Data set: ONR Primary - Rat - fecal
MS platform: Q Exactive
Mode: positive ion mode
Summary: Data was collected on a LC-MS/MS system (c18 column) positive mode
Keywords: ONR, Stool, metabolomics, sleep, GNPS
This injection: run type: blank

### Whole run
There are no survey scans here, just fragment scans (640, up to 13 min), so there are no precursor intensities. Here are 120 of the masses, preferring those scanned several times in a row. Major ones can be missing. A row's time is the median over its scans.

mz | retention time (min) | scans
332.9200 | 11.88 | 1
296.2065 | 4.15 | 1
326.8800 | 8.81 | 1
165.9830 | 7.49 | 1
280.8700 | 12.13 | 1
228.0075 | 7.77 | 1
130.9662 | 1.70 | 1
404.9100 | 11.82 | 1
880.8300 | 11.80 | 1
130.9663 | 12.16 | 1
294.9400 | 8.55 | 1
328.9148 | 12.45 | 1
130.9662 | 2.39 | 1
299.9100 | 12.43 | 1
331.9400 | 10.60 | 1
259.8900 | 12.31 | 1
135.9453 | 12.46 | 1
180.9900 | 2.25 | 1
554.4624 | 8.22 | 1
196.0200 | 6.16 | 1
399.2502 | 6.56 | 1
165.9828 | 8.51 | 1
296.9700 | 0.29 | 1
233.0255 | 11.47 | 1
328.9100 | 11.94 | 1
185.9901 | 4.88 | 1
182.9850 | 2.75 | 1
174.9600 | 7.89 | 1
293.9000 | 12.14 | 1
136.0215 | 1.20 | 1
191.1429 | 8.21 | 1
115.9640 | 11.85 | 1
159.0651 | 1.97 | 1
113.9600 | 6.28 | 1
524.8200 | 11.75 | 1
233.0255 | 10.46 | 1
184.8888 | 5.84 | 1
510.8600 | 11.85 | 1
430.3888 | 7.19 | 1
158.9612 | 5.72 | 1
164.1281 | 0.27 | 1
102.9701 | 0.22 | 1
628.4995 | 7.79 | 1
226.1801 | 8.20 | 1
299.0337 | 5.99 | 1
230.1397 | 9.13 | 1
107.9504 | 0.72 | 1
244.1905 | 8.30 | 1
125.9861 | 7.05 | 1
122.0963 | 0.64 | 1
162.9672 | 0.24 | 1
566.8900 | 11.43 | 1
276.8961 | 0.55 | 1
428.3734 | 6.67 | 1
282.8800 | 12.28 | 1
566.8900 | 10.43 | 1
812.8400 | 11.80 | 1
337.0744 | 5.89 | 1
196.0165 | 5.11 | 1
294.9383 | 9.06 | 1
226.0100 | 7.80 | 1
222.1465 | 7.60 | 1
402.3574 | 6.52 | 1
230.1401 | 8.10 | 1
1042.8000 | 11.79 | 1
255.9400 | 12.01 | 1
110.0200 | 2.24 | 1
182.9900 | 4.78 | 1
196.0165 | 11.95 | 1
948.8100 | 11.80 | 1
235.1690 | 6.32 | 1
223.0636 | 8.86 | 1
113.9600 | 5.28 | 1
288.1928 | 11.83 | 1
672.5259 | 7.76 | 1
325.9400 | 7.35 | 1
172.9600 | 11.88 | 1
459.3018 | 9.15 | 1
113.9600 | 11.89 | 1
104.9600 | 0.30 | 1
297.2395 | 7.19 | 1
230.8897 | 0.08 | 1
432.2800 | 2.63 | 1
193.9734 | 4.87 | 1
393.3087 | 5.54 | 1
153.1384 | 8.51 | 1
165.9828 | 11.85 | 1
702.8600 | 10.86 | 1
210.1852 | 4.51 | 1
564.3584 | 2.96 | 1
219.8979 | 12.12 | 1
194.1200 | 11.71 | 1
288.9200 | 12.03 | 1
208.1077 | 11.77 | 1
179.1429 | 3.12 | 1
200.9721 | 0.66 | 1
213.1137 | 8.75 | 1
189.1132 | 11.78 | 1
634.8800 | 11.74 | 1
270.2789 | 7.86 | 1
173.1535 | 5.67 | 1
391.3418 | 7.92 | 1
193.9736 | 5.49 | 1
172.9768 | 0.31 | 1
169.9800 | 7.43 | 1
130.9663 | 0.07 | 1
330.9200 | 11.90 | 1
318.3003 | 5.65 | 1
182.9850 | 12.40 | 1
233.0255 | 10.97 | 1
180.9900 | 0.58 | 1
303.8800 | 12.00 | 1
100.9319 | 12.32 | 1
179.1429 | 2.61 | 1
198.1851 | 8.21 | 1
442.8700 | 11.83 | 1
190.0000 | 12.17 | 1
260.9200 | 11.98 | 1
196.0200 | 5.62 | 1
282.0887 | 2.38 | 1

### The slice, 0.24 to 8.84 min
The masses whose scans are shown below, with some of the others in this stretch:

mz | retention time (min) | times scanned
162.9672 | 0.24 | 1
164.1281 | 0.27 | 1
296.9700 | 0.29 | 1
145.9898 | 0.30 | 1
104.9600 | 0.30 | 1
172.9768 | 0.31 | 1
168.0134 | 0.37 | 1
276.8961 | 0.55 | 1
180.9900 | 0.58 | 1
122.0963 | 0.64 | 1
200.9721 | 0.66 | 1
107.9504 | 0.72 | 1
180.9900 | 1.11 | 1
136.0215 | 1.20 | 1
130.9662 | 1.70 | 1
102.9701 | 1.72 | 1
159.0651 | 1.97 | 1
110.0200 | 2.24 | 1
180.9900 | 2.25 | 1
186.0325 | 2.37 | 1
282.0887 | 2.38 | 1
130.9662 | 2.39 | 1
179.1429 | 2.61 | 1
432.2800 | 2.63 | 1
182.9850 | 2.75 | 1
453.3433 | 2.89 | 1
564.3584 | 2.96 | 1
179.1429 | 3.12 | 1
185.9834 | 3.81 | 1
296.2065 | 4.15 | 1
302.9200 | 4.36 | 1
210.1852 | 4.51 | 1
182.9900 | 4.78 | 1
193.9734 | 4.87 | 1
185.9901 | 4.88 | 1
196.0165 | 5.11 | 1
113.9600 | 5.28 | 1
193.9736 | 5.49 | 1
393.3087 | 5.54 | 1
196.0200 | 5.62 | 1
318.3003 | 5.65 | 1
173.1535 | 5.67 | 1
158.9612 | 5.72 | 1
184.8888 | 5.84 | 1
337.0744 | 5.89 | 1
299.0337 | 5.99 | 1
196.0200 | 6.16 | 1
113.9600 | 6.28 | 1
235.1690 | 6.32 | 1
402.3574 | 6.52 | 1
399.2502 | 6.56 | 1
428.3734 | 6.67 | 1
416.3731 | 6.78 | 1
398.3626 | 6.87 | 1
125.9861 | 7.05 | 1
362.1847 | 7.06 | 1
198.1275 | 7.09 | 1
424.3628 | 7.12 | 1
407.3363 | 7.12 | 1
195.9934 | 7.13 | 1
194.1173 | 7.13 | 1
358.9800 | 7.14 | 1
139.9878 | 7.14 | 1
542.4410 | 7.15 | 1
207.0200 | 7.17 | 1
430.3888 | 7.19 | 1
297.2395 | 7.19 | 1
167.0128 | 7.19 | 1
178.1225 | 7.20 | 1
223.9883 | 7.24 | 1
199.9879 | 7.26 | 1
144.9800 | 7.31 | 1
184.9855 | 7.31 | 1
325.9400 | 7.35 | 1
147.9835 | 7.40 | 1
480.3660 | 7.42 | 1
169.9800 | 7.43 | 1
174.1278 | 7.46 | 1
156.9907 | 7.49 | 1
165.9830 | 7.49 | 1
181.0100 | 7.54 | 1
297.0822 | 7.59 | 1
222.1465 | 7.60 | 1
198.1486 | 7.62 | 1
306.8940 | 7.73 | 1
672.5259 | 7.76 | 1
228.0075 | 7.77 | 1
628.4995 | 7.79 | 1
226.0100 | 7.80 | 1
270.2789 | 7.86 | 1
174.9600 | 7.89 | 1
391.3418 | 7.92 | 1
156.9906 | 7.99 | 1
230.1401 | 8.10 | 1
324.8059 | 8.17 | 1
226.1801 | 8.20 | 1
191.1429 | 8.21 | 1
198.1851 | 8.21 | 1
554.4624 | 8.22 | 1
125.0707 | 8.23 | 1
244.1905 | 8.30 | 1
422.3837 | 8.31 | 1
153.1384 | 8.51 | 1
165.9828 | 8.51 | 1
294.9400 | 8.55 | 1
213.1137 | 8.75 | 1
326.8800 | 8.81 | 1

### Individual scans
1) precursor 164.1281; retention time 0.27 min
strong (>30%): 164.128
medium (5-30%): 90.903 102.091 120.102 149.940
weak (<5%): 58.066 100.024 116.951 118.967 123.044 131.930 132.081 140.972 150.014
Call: Assigned product ions: 120.102 C5H14NO2+, 102.091 C5H12NO+. Ion C7H18NO3+, likely [M]+ of C7H18NO3; structure open.
Structure candidates for C7H18NO3 [M]+, most likely first:
- 0.49 tris(2-hydroxyethyl)-methylazanium, C[N+](CCO)(CCO)CCO
- 0.04 1-hydroxyethyl-bis(2-hydroxyethyl)-methylazanium, CC(O)[N+](C)(CCO)CCO
- 0.47 other

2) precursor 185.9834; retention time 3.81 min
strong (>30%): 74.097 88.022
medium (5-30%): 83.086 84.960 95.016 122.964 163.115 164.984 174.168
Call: No annotation.

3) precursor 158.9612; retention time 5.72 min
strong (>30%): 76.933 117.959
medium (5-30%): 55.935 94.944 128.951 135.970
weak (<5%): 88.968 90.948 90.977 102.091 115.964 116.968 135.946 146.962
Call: Likely inorganic or metal-containing ion.

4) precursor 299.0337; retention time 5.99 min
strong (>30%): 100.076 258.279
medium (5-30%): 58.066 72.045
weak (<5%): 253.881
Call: Unknown.

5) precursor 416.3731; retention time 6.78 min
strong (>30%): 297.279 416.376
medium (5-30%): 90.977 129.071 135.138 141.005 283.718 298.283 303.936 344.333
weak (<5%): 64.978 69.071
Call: Formula candidates: C24H50NO4+, score 0.69.

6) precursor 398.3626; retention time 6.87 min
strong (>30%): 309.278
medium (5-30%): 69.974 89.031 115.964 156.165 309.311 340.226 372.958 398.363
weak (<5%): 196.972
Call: Tentative composition C24H48NO3+.

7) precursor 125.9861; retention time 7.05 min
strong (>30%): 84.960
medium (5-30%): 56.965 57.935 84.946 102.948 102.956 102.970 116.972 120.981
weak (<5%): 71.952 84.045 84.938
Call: Likely inorganic or metal-containing ion.

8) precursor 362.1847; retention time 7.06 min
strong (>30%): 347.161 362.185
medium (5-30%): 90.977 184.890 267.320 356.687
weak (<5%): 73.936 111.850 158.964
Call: Tentative composition C22H24N3O2+. A better scan would help confirm this.
Structure candidates for C22H23N3O2 [M+H]+, most likely first:
- 0.10 COc1ccc(-c2cc(-c3ccccc3)nc(N3CCCC3)n2)cc1OC
- 0.90 other

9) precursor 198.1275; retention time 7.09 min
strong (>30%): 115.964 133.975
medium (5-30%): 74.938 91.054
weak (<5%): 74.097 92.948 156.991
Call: Ion formula C14H16N+; adduct and structure open. Much of the strong signal is not assigned to this ion.

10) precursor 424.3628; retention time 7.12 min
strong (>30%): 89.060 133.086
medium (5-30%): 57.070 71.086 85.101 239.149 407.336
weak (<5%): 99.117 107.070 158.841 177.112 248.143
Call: Neutral losses: NH3 to 407.336. Assigned product ions: 85.101 C6H13+, 71.086 C5H11+, 57.070 C4H9+. Tentatively Laureth-5, CCCCCCCCCCCCOCCOCCOCCOCCOCCO or a related isomer (C22H46O6, [M+NH4]+). Class: Organooxygen compounds.

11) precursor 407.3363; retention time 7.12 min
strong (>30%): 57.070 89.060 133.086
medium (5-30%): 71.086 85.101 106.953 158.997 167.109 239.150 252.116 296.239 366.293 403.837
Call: Comes out with scan 10, and together they fit one molecule, C22H46O6, as [M+NH4]+ there and [M+H]+ here. Fragment formulas: 85.101 C6H13+, 57.070 C4H9+. C22H46O6, [M+H]+: Laureth-5 or an isomer (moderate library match). CCCCCCCCCCCCOCCOCCOCCOCCOCCO The spectrum does not place double bonds or branches. Compound class: Organooxygen compounds.

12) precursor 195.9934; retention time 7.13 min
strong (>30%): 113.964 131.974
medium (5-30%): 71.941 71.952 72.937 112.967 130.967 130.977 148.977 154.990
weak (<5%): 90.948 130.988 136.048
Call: Likely inorganic or metal-containing ion.

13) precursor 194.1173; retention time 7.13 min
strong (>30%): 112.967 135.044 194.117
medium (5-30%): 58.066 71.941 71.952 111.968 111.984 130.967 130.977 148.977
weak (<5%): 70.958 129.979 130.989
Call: Neutral losses: C3H9N to 135.044. Fragments: 135.044 C8H7O2+, 58.066 C3H8N+. Ion C11H16NO2+, likely [M]+ of C11H16NO2; structure open.

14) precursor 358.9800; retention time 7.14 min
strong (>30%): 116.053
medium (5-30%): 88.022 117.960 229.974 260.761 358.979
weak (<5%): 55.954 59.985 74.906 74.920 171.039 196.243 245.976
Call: Likely aluminium adduct ion: AlC15H8O7S+.

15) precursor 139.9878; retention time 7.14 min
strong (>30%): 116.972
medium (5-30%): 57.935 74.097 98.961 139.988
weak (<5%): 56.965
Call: Likely inorganic or metal-containing ion.

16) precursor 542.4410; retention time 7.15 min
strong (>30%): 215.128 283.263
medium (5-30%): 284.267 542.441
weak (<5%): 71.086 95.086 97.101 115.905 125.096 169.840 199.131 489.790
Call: Assigned product ions: 283.263 C18H35O2+, 215.128 C11H19O4+, 97.101 C7H13+. Tentative composition C31H60NO6+.
Structure candidates for C31H60NO6 [M]+, most likely first:
- 0.15 CCCCCCCCCCCCCCCC(=O)OCC[N+](C)(C)CCOC(=O)CCCCCCCC(=O)O (in silico)
- 0.85 other

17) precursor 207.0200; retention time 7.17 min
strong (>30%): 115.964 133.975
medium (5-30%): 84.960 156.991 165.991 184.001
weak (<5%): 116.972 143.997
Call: Likely inorganic or metal-containing ion.

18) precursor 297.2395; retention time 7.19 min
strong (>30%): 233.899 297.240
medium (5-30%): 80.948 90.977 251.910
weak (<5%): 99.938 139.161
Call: Likely inorganic or metal-containing ion.

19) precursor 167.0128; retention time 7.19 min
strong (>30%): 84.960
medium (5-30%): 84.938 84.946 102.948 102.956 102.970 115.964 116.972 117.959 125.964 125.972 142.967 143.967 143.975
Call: Likely inorganic or metal-containing ion.

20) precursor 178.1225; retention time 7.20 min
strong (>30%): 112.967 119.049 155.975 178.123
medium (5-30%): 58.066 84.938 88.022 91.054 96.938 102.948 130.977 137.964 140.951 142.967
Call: Neutral losses: C3H9N to 119.049. Assigned ions: 119.049 C8H7O+, 91.054 C7H7+, 58.066 C3H8N+. Tentative composition C11H16NO+. Much of the strong signal is not assigned to this ion.

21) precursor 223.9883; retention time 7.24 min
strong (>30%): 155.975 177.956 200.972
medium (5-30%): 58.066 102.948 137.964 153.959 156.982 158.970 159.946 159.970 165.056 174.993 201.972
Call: Likely inorganic or metal-containing ion.

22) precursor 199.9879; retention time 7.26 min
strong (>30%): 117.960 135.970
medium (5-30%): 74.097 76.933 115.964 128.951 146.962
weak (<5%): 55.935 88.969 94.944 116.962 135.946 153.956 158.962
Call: Likely inorganic or metal-containing ion.

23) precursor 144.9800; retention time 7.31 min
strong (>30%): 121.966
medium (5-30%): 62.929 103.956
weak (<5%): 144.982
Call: Likely inorganic or metal-containing ion. A better scan would help confirm this.

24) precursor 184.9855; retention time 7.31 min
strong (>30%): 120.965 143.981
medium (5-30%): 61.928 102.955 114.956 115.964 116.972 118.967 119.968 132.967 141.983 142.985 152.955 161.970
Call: Likely inorganic or metal-containing ion.

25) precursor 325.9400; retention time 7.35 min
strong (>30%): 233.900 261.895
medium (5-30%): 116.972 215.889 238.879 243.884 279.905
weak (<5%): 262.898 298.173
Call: Likely inorganic or metal-containing ion.

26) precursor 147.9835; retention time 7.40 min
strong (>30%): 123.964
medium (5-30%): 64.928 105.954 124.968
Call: Likely inorganic or metal-containing ion.

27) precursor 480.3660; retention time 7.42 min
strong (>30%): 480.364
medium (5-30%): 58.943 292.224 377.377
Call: Assigned product ions: 377.377 C24H50NaO+, 292.224 C16H31NNaO2+. Tentative composition C26H51NNaO5+.

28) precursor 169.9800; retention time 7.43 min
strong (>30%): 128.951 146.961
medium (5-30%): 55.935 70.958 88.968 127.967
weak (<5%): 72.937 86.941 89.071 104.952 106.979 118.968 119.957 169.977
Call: Likely inorganic or metal-containing ion.

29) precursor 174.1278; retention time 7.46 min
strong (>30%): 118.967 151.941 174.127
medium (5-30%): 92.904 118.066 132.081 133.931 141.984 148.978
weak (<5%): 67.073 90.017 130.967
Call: Neutral losses: C3H6 to 132.081, C4H8 to 118.066. Tentative composition C12H16N+. A better scan would help confirm this. Much of the strong signal is not assigned to this ion.

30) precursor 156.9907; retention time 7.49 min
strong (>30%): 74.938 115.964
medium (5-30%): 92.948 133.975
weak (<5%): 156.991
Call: Likely inorganic or metal-containing ion.

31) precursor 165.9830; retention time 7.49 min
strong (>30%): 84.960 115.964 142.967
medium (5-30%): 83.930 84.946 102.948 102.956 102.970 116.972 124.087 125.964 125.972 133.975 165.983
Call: Likely inorganic or metal-containing ion.

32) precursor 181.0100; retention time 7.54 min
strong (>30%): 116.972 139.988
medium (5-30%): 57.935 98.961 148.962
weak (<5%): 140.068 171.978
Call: Likely inorganic or metal-containing ion.

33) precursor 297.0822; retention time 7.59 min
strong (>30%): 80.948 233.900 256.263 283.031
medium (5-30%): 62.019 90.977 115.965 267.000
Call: Likely metal adduct ion. A better scan would help confirm this.

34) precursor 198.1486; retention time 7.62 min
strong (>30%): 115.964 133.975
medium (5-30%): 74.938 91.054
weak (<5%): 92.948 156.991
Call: Tentative composition C11H20NO2+. The call may need more than this one scan. Much of the strong signal is not assigned to this ion.

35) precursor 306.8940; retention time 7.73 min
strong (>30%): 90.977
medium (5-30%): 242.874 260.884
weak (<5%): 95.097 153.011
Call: Likely inorganic or metal-containing ion.

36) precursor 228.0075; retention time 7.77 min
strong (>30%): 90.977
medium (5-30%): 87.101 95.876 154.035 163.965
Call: Likely inorganic or metal-containing ion.

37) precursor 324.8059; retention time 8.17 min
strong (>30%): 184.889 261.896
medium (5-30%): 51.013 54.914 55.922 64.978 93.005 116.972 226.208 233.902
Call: Likely inorganic or metal-containing ion.

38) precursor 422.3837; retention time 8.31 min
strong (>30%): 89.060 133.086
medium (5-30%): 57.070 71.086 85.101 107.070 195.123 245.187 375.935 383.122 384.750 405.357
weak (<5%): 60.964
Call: Neutral losses: NH3 to 405.357. Assigned ions: 405.357 C23H49O5+, 195.123 C8H19O5+, 71.086 C5H11+. Likely 2-[2-[2-(2-pentadecoxyethoxy)ethoxy]ethoxy]ethanol, CCCCCCCCCCCCCCCOCCOCCOCCOCCO or a close isomer (C23H48O5, [M+NH4]+). Class: Organooxygen compounds.

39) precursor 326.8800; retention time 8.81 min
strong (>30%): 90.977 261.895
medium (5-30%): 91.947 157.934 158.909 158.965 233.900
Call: Likely inorganic or metal-containing ion.

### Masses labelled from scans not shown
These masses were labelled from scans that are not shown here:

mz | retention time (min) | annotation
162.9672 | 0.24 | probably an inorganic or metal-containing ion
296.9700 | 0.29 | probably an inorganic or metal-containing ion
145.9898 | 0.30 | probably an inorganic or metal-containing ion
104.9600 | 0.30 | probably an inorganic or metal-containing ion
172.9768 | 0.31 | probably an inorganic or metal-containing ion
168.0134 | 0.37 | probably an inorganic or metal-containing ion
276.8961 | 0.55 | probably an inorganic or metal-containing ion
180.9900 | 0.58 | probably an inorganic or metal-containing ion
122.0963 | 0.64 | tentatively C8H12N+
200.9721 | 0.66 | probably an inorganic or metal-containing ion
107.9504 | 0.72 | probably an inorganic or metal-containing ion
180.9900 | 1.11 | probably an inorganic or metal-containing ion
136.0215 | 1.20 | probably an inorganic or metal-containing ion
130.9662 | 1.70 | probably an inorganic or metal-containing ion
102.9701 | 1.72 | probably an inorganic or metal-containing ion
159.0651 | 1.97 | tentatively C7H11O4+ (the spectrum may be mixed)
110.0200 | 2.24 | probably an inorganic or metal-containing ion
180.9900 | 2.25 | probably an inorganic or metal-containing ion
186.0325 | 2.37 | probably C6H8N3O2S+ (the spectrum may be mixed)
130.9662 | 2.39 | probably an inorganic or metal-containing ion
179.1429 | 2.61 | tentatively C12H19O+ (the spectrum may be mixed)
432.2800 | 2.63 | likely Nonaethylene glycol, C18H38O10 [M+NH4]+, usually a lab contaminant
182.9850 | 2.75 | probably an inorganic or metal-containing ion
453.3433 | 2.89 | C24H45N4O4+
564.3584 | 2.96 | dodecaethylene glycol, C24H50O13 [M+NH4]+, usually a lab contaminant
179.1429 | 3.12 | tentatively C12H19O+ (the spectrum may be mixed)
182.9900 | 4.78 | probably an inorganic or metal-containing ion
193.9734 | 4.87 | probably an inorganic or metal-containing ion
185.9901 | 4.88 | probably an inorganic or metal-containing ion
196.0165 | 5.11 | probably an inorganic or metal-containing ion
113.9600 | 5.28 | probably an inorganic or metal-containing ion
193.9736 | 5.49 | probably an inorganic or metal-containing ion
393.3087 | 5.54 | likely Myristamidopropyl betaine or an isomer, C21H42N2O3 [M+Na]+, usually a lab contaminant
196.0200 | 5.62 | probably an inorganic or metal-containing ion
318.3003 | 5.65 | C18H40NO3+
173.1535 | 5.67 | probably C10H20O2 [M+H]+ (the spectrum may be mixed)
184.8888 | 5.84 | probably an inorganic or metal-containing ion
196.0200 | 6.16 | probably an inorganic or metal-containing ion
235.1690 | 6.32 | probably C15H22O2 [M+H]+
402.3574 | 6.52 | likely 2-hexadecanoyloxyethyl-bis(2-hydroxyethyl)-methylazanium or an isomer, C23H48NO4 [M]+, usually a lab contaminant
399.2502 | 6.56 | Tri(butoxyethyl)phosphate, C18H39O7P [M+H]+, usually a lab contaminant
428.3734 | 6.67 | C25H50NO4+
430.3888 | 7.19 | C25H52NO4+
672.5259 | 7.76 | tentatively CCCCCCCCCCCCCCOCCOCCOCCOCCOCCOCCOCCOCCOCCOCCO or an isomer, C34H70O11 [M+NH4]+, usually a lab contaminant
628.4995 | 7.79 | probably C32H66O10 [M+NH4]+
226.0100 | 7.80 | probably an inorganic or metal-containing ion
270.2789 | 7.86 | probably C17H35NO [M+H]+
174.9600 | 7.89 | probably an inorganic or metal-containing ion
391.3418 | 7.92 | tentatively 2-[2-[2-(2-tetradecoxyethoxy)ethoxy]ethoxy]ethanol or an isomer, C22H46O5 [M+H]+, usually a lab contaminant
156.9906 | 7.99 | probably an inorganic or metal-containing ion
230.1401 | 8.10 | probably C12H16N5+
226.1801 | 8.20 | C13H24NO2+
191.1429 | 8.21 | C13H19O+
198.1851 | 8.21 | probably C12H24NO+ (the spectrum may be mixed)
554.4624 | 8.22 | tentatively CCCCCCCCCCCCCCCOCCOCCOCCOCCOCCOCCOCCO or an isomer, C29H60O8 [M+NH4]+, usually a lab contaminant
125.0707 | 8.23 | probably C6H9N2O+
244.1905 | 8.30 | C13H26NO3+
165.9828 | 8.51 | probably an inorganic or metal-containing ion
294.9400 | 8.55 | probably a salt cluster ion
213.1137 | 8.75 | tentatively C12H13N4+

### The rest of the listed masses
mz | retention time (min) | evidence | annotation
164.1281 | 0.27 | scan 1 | probably C7H18NO3 [M]+
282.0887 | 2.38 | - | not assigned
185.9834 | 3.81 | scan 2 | not assigned
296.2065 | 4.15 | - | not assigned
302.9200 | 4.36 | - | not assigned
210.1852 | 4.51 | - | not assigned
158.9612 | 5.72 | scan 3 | probably an inorganic or metal-containing ion
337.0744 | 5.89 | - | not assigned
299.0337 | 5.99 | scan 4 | not assigned
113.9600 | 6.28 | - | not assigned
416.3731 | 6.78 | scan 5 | not assigned
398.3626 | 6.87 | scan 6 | tentatively C24H48NO3+
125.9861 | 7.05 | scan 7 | probably an inorganic or metal-containing ion
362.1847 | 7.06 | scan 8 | tentatively C22H24N3O2+
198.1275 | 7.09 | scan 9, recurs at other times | probably C14H16N+ (the spectrum may be mixed) (perhaps background, or a peak's tail)
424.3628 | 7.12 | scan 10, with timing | probably [M+NH4]+ of the molecule that gives 407.3363 (tentatively Laureth-5 or an isomer), usually a lab contaminant
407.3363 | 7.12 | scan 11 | tentatively Laureth-5 or an isomer, C22H46O6 [M+H]+, usually a lab contaminant
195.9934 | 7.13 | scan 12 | probably an inorganic or metal-containing ion
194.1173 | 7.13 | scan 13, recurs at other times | probably C11H16NO2 [M]+ (perhaps background, or a peak's tail)
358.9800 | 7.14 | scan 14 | probably an aluminium adduct ion
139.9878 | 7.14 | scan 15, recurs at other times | probably an inorganic or metal-containing ion (perhaps background, or a peak's tail)
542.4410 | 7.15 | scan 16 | tentatively C31H60NO6+
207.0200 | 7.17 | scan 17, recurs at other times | probably an inorganic or metal-containing ion (perhaps background, or a peak's tail)
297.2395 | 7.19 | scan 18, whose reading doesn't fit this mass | not assigned
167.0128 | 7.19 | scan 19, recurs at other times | probably an inorganic or metal-containing ion (perhaps background, or a peak's tail)
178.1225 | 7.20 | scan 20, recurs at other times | tentatively C11H16NO+ (the spectrum may be mixed) (perhaps background, or a peak's tail)
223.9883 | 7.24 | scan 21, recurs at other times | probably an inorganic or metal-containing ion (perhaps background, or a peak's tail)
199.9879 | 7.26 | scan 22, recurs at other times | probably an inorganic or metal-containing ion (perhaps background, or a peak's tail)
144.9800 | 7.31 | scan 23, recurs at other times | probably an inorganic or metal-containing ion (perhaps background, or a peak's tail)
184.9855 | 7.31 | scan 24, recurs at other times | probably an inorganic or metal-containing ion (perhaps background, or a peak's tail)
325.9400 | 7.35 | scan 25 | probably an inorganic or metal-containing ion
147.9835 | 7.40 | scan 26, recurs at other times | probably an inorganic or metal-containing ion (perhaps background, or a peak's tail)
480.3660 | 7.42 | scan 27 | tentatively C26H51NNaO5+
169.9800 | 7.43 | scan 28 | probably an inorganic or metal-containing ion
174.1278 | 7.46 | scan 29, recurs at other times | tentatively C12H16N+ (the spectrum may be mixed) (perhaps background, or a peak's tail)
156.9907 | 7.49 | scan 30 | probably an inorganic or metal-containing ion
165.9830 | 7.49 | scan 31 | probably an inorganic or metal-containing ion
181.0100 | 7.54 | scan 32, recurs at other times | probably an inorganic or metal-containing ion (perhaps background, or a peak's tail)
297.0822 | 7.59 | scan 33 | probably a metal adduct ion
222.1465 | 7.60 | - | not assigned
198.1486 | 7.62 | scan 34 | tentatively C11H20NO2+ (the spectrum may be mixed)
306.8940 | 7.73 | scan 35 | probably an inorganic or metal-containing ion
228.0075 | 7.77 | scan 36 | probably an inorganic or metal-containing ion
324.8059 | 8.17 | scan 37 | probably an inorganic or metal-containing ion
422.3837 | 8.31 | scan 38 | likely 2-[2-[2-(2-pentadecoxyethoxy)ethoxy]ethoxy]ethanol or an isomer, C23H48O5 [M+NH4]+, usually a lab contaminant
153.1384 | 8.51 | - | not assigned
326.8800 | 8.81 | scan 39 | probably an inorganic or metal-containing ion

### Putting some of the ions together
- At 7.12 min, 2 masses probably come from one molecule, tentatively Laureth-5 or an isomer (C22H46O6), usually a lab contaminant: 407.3363 [M+H]+ and 424.3628 [M+NH4]+.